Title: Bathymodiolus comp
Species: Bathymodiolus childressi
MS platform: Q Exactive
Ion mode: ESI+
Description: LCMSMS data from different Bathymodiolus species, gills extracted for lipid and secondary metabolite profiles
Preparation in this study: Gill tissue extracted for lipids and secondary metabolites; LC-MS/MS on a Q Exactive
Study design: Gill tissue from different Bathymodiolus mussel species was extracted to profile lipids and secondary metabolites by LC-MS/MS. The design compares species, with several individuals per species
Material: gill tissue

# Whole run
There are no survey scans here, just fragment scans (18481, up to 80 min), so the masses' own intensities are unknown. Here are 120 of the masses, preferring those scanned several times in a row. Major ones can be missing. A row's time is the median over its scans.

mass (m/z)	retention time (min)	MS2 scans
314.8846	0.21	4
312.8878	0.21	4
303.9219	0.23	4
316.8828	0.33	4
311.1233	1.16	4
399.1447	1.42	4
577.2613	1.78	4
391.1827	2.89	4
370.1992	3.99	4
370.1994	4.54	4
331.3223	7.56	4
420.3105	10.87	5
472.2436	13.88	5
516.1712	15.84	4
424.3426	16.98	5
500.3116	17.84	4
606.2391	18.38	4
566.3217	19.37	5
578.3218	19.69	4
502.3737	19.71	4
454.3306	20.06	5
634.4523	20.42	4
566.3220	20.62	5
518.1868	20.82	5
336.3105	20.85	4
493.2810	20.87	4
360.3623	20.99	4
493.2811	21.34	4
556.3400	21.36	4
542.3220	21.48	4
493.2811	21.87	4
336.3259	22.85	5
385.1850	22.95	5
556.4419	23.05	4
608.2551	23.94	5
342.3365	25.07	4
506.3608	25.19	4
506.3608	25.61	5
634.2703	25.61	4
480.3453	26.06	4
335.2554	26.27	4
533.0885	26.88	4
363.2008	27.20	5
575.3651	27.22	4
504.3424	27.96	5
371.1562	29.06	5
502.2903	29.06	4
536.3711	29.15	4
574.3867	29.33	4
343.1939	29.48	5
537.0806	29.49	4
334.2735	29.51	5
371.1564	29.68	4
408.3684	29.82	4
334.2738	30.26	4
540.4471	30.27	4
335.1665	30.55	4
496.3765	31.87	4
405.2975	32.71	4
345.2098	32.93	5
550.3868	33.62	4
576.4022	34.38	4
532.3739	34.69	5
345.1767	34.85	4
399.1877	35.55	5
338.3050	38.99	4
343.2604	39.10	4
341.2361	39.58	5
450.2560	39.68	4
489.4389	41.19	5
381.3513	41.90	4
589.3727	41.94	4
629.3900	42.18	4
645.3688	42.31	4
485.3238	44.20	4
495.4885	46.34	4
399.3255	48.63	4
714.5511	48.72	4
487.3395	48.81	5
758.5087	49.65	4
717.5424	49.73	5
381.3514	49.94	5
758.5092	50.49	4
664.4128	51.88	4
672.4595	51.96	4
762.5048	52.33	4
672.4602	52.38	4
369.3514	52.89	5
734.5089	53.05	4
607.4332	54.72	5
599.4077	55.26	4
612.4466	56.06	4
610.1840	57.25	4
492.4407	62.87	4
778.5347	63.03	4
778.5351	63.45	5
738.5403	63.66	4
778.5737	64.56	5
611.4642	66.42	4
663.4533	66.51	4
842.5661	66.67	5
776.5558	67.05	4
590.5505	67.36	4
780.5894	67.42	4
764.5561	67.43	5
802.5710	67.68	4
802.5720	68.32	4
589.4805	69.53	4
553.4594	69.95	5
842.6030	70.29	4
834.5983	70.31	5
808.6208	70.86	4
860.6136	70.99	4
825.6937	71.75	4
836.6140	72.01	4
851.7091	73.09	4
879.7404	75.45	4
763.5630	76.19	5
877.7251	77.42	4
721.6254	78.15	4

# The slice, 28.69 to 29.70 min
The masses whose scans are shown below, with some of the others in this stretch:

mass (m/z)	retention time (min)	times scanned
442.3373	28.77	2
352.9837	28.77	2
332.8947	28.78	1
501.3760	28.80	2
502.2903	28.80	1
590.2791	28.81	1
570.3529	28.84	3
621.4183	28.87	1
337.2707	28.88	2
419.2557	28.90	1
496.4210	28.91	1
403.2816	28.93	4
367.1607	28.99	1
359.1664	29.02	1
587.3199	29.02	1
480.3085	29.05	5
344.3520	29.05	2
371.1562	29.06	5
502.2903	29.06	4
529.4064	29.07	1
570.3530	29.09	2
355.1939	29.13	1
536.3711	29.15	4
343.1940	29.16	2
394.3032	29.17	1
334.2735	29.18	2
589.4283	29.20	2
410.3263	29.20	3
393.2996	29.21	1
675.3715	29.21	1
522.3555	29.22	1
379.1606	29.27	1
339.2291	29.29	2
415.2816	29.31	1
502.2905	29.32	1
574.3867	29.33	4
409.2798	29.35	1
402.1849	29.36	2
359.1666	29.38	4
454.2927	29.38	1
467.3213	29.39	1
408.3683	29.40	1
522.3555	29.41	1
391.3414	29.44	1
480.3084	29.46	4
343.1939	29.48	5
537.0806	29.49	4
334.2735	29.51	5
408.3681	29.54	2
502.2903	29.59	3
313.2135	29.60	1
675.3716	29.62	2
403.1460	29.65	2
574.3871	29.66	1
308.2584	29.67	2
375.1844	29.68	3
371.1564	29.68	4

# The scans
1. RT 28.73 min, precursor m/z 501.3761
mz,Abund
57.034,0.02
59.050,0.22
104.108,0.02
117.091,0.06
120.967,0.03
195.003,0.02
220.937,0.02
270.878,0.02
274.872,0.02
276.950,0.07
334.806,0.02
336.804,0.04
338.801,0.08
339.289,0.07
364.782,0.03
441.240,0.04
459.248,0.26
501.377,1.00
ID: Best ion formula, uncertain: C26H54NaO7+. This ion alone may not settle the call.

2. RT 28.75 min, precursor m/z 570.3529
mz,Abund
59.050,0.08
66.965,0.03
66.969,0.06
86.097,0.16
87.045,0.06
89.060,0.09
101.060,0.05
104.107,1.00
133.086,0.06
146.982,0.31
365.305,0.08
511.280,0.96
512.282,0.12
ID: Tentatively the lipid LPC 20:2 (C28H54NO7P, [M+Na]+).
Peaks:
- 511.280 C25H45NaO7P+ (C3H9N lost)
- 365.305 C23H41O3+
- 146.982 C2H5NaO4P+
- 104.107 C5H14NO+
- 101.060 C5H9O2+
- 87.045 C4H7O2+
- 86.097 C5H12N+
- 59.050 C3H7O+

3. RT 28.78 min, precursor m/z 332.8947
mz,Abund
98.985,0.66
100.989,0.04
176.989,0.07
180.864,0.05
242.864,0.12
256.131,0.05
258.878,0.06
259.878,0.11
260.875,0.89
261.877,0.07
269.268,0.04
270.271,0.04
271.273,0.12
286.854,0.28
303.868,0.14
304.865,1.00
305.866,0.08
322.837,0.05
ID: Reads as inorganic or metal-containing ion.

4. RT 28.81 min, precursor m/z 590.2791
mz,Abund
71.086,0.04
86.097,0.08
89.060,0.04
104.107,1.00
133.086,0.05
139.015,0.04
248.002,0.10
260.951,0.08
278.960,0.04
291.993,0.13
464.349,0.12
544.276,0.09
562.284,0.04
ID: Small ions: 104.107 C5H14NO+, 86.097 C5H12N+.

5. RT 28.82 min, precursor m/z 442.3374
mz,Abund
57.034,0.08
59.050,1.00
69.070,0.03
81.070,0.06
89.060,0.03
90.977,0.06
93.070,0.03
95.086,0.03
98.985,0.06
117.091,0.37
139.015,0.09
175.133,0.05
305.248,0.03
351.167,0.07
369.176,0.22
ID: [M+NH4]+ of C21H44O8; probably PPG (7), CC(O)COC(C)COC(C)COC(C)COC(C)COC(C)COC(C)CO or a near isomer. Class: Organooxygen compounds.
Peaks:
- 175.133 C9H19O3+
- 117.091 C6H13O2+
- 81.070 C6H9+
- 59.050 C3H7O+
- 57.034 C3H5O+
Ranked candidates for C21H44O8 [M+NH4]+:
- PPG (7), CC(O)COC(C)COC(C)COC(C)COC(C)COC(C)COC(C)CO (0.33)
- CC(O)COCC(C)OCC(C)OCC(C)OCC(C)OCC(C)OCC(C)O (0.06)
- other (0.61)

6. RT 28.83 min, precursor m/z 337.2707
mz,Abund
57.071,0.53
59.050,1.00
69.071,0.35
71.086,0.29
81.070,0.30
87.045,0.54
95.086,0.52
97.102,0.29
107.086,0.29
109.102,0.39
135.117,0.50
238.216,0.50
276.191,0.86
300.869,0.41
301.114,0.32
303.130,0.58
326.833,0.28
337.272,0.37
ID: Small ions: 135.117 C10H15+, 109.102 C8H13+, 107.086 C8H11+, 97.102 C7H13+, 95.086 C7H11+, 87.045 C4H7O2+, 81.070 C6H9+, 71.086 C5H11+, 69.071 C5H9+, 59.050 C3H7O+.

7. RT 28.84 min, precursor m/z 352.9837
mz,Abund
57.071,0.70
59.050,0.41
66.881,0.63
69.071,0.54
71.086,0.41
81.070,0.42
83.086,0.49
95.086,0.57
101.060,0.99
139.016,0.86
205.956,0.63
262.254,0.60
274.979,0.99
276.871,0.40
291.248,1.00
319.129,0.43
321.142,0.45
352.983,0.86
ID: Small ions: 101.060 C5H9O2+, 95.086 C7H11+, 83.086 C6H11+, 81.070 C6H9+, 71.086 C5H11+, 69.071 C5H9+, 57.071 C4H9+.

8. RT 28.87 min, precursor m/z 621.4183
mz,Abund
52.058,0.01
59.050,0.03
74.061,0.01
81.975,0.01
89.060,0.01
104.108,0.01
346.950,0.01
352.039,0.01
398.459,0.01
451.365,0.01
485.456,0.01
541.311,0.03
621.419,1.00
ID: The ion is C30H62NaO11+. This ion alone may not settle the call.

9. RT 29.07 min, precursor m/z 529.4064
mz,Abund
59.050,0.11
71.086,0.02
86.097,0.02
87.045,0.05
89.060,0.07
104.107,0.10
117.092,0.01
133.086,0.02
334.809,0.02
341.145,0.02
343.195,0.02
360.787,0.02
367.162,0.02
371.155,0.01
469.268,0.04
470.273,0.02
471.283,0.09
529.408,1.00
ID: Small ions: 133.086 C6H13O3+, 117.092 C6H13O2+, 104.107 C5H14NO+, 89.060 C4H9O2+, 87.045 C4H7O2+, 86.097 C5H12N+, 71.086 C5H11+, 59.050 C3H7O+.

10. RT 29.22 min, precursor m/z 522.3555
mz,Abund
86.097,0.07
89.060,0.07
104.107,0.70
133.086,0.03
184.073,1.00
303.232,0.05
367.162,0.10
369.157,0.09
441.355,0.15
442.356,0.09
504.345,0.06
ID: Fragments are those of a lysophosphatidylcholine. Mass fits LPC 18:1, C26H52NO7P, as [M+H]+.
Peaks:
- 184.073 C5H15NO4P+
- 104.107 C5H14NO+
- 86.097 C5H12N+

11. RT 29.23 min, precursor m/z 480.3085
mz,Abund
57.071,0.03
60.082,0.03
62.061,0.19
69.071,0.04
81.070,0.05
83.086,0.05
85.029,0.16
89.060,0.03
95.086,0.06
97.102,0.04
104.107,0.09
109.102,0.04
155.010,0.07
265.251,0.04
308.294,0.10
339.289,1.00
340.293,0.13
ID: Lipid: LPE 18:1 (C23H46NO7P, [M+H]+).
Peaks:
- 155.010 C3H8O5P+
- 109.102 C8H13+
- 97.102 C7H13+
- 95.086 C7H11+
- 85.029 C4H5O2+
- 83.086 C6H11+
- 81.070 C6H9+
- 62.061 C2H8NO+

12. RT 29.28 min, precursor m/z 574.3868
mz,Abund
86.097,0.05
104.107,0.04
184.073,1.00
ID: [M+H]+ of LPC 22:3, C30H56NO7P (rule-based lipid annotation).
Peaks:
- 184.073 C5H15NO4P+
- 86.097 C5H12N+

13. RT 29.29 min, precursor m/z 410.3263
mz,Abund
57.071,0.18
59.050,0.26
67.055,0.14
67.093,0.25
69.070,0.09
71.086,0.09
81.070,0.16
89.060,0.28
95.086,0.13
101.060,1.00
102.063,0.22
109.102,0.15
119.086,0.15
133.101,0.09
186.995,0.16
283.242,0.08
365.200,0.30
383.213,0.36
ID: Ion C24H44NO4+, likely [M+NH4]+ of C24H40O4; structure open.
Peaks:
- 283.242 C21H31+
- 133.101 C10H13+
- 119.086 C9H11+
- 109.102 C8H13+
- 101.060 C5H9O2+
- 95.086 C7H11+
- 81.070 C6H9+
- 71.086 C5H11+
- 69.070 C5H9+
- 67.055 C5H7+
- 59.050 C3H7O+
- 57.071 C4H9+

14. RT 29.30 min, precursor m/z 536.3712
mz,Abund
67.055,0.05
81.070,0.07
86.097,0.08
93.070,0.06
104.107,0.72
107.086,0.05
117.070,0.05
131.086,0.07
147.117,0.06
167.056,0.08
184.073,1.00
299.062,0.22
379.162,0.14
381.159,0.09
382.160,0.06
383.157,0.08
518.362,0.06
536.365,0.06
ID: LPC 19:1, C27H54NO7P, [M+H]+; lysophosphatidylcholine by its class-specific fragments.
Peaks:
- 518.362 C27H53NO6P+ (H2O lost)
- 184.073 C5H15NO4P+
- 147.117 C11H15+
- 131.086 C10H11+
- 117.070 C9H9+
- 107.086 C8H11+
- 104.107 C5H14NO+
- 93.070 C7H9+
- 86.097 C5H12N+
- 81.070 C6H9+
- 67.055 C5H7+

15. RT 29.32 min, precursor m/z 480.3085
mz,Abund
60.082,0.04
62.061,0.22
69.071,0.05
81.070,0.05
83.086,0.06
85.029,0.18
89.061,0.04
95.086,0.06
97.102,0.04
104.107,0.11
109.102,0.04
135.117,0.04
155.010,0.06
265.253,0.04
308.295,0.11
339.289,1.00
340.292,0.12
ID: Level 3: LPE 18:1 | C23H46NO7P | [M+H]+.
Peaks:
- 265.253 C18H33O+
- 155.010 C3H8O5P+
- 97.102 C7H13+
- 95.086 C7H11+
- 85.029 C4H5O2+
- 83.086 C6H11+
- 81.070 C6H9+
- 69.071 C5H9+
- 62.061 C2H8NO+

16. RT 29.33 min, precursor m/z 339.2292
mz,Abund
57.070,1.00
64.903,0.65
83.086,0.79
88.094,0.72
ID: The ion is C21H32NaO2+. This ion alone may not settle the call.
Peaks:
- 83.086 C6H11+
- 57.070 C4H9+

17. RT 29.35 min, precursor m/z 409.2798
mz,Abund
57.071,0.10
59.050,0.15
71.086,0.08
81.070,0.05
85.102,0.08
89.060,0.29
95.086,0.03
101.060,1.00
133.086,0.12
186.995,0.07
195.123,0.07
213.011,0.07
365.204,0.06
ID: Ion C20H41O8+, likely [M+H]+ of C20H40O8; structure open. Class: Carboxylic acids and derivatives.
Peaks:
- 195.123 C8H19O5+
- 133.086 C6H13O3+
- 101.060 C5H9O2+
- 89.060 C4H9O2+
- 85.102 C6H13+
- 81.070 C6H9+
- 71.086 C5H11+
- 59.050 C3H7O+
- 57.071 C4H9+

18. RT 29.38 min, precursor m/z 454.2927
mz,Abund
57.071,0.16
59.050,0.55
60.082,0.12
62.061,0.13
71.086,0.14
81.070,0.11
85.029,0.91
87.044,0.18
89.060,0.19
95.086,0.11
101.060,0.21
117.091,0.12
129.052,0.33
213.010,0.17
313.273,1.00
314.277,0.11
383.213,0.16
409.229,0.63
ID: Level 3: LPE 16:0 | C21H44NO7P | [M+H]+. Branching and the place of the chain on the backbone are not determined.
Peaks:
- 117.091 C6H13O2+
- 101.060 C5H9O2+
- 95.086 C7H11+
- 89.060 C4H9O2+
- 87.044 C4H7O2+
- 85.029 C4H5O2+
- 81.070 C6H9+
- 71.086 C5H11+
- 62.061 C2H8NO+
- 59.050 C3H7O+
- 57.071 C4H9+

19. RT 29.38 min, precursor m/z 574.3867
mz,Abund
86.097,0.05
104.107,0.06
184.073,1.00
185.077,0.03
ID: LPC 22:3, C30H56NO7P, [M+H]+; lysophosphatidylcholine by its class-specific fragments.
Peaks:
- 184.073 C5H15NO4P+
- 104.107 C5H14NO+
- 86.097 C5H12N+

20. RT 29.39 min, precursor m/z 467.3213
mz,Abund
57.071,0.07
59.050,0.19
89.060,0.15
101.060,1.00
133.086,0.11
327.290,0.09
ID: Ion C23H47O9+, likely [M+H]+ of C23H46O9; structure open.
Peaks:
- 327.290 C20H39O3+
- 133.086 C6H13O3+
- 101.060 C5H9O2+
- 89.060 C4H9O2+
- 59.050 C3H7O+
- 57.071 C4H9+
Ranked candidates for C23H46O9 [M+H]+:
- CC(=O)OC(C)COC(C)COC(C)COC(C)COC(C)COC(C)COC(C)CO (in silico) (0.10)
- CC(=O)OCC(C)OCC(C)OCC(C)OCC(C)OCC(C)OCC(C)OCC(C)O (in silico) (0.04)
- other (0.86)

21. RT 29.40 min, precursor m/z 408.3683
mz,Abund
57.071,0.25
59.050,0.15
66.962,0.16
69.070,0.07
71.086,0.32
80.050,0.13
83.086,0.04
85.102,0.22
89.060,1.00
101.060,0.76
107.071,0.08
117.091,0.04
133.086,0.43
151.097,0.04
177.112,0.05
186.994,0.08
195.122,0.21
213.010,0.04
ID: Ion C22H50NO5+, likely [M+NH4]+ of C22H46O5; structure open. Class: Organooxygen compounds.
Peaks:
- 195.122 C8H19O5+
- 151.097 C6H15O4+
- 117.091 C6H13O2+
- 107.071 C4H11O3+
- 101.060 C5H9O2+
- 85.102 C6H13+
- 83.086 C6H11+
- 71.086 C5H11+
- 69.070 C5H9+
- 59.050 C3H7O+
- 57.071 C4H9+
Ranked candidates for C22H46O5 [M+NH4]+:
- 2-[2-[2-(2-tetradecoxyethoxy)ethoxy]ethoxy]ethanol, CCCCCCCCCCCCCCOCCOCCOCCOCCO (0.45)
- other (0.55)

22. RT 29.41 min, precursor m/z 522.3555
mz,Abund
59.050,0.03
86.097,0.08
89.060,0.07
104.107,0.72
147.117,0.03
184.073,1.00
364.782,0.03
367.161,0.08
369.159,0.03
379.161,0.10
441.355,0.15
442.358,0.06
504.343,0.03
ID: Level 3: LPC 18:1 | C26H52NO7P | [M+H]+.
Peaks:
- 184.073 C5H15NO4P+
- 104.107 C5H14NO+
- 86.097 C5H12N+

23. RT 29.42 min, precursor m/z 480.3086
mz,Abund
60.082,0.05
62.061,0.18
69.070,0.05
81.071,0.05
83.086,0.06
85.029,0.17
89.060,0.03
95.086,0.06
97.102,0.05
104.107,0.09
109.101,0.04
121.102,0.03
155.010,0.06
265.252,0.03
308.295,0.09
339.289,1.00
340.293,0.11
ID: Fragments are those of a lysophosphatidylethanolamine. Mass fits LPE 18:1, C23H46NO7P, as [M+H]+. Double-bond position and branching are not determined.
Peaks:
- 308.295 C20H38NO+
- 155.010 C3H8O5P+
- 97.102 C7H13+
- 95.086 C7H11+
- 85.029 C4H5O2+
- 83.086 C6H11+
- 81.071 C6H9+
- 69.070 C5H9+
- 62.061 C2H8NO+

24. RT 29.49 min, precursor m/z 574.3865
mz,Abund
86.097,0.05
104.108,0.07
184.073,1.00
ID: [M+H]+ of LPC 22:3, C30H56NO7P (rule-based lipid annotation).
Peaks:
- 184.073 C5H15NO4P+
- 104.108 C5H14NO+
- 86.097 C5H12N+

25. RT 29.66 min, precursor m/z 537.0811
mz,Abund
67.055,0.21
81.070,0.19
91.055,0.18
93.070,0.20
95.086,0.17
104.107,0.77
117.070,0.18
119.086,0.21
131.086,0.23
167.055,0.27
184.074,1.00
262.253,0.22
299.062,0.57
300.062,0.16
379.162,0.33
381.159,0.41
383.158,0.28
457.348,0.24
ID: Small ions: 131.086 C10H11+, 119.086 C9H11+, 117.070 C9H9+, 104.107 C5H14NO+, 95.086 C7H11+, 93.070 C7H9+, 91.055 C7H7+, 81.070 C6H9+, 67.055 C5H7+.

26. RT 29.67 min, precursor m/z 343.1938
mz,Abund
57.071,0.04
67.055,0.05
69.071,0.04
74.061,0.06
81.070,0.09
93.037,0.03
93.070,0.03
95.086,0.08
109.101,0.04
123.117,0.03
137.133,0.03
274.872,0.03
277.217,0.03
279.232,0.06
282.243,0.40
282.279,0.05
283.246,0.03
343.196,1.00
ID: Small ions: 137.133 C10H17+, 123.117 C9H15+, 109.101 C8H13+, 95.086 C7H11+, 93.070 C7H9+, 81.070 C6H9+, 74.061 C3H8NO+, 69.071 C5H9+, 67.055 C5H7+.

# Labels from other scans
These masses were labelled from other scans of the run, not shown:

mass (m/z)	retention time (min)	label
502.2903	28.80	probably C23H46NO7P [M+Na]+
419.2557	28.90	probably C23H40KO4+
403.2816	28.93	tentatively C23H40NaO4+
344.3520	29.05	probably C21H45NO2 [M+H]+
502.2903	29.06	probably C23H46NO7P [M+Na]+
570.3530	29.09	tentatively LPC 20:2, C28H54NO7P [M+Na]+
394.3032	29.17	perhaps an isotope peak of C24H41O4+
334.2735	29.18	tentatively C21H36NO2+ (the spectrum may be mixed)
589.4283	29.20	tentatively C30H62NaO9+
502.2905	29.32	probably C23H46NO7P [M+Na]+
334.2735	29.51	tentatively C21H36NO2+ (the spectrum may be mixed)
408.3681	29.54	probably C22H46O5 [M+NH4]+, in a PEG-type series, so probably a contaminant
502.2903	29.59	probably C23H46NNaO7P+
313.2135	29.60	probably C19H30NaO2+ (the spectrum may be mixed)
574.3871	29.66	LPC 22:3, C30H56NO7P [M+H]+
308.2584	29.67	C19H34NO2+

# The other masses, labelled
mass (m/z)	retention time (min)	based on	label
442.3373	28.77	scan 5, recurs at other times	likely PPG (7) or an isomer, C21H44O8 [M+NH4]+, usually a lab contaminant (perhaps background, or a peak's tail)
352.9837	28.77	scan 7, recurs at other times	unknown (perhaps background, or a peak's tail)
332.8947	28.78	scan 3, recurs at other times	probably an inorganic or metal-containing ion (perhaps background, or a peak's tail)
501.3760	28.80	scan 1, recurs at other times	tentatively C26H54NaO7+ (perhaps background, or a peak's tail)
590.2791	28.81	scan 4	unknown
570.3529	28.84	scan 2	tentatively LPC 20:2, C28H54NO7P [M+Na]+
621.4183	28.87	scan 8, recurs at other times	probably C30H62NaO11+ (perhaps background, or a peak's tail)
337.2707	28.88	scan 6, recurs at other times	unknown (perhaps background, or a peak's tail)
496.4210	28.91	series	likely a PEG-type polymer or detergent, in a series with steps of C2H4O
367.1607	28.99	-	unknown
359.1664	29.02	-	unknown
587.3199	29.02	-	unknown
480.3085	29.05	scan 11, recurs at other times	LPE 18:1, C23H46NO7P [M+H]+ (perhaps background, or a peak's tail)
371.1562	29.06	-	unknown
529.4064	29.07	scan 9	unknown
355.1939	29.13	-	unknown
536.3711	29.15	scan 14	LPC 19:1, C27H54NO7P [M+H]+
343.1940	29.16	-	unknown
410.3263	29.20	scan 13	probably C24H40O4 [M+NH4]+
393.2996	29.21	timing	probably [M+H]+ of the molecule that gives 410.3263 (C24H40O4)
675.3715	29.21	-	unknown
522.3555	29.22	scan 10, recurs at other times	LPC 18:1, C26H52NO7P [M+H]+ (perhaps background, or a peak's tail)
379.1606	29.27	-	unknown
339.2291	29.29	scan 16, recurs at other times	probably C21H32NaO2+ (perhaps background, or a peak's tail)
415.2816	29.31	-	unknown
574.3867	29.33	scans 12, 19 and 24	LPC 22:3, C30H56NO7P [M+H]+
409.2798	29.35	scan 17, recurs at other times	probably C20H40O8 [M+H]+ (perhaps background, or a peak's tail)
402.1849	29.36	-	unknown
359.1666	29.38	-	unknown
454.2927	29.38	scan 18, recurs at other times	LPE 16:0, C21H44NO7P [M+H]+ (perhaps background, or a peak's tail)
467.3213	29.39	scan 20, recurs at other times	probably C23H46O9 [M+H]+ (perhaps background, or a peak's tail)
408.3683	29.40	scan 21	probably C22H46O5 [M+NH4]+
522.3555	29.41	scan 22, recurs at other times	LPC 18:1, C26H52NO7P [M+H]+ (perhaps background, or a peak's tail)
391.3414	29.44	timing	probably [M+H]+ of the molecule that gives 408.3683 (C22H46O5)
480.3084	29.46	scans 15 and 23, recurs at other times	LPE 18:1, C23H46NO7P [M+H]+ (perhaps background, or a peak's tail)
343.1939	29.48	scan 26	unknown
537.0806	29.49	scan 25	unknown
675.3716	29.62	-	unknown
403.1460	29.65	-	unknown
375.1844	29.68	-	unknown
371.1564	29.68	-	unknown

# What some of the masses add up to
- At 29.20 min, 2 masses probably come from one molecule, C24H40O4: 410.3263 [M+NH4]+ and 393.2996 [M+H]+.
- At 29.40 min, 2 masses probably come from one molecule, C22H46O5: 408.3683 [M+NH4]+ and 391.3414 [M+H]+.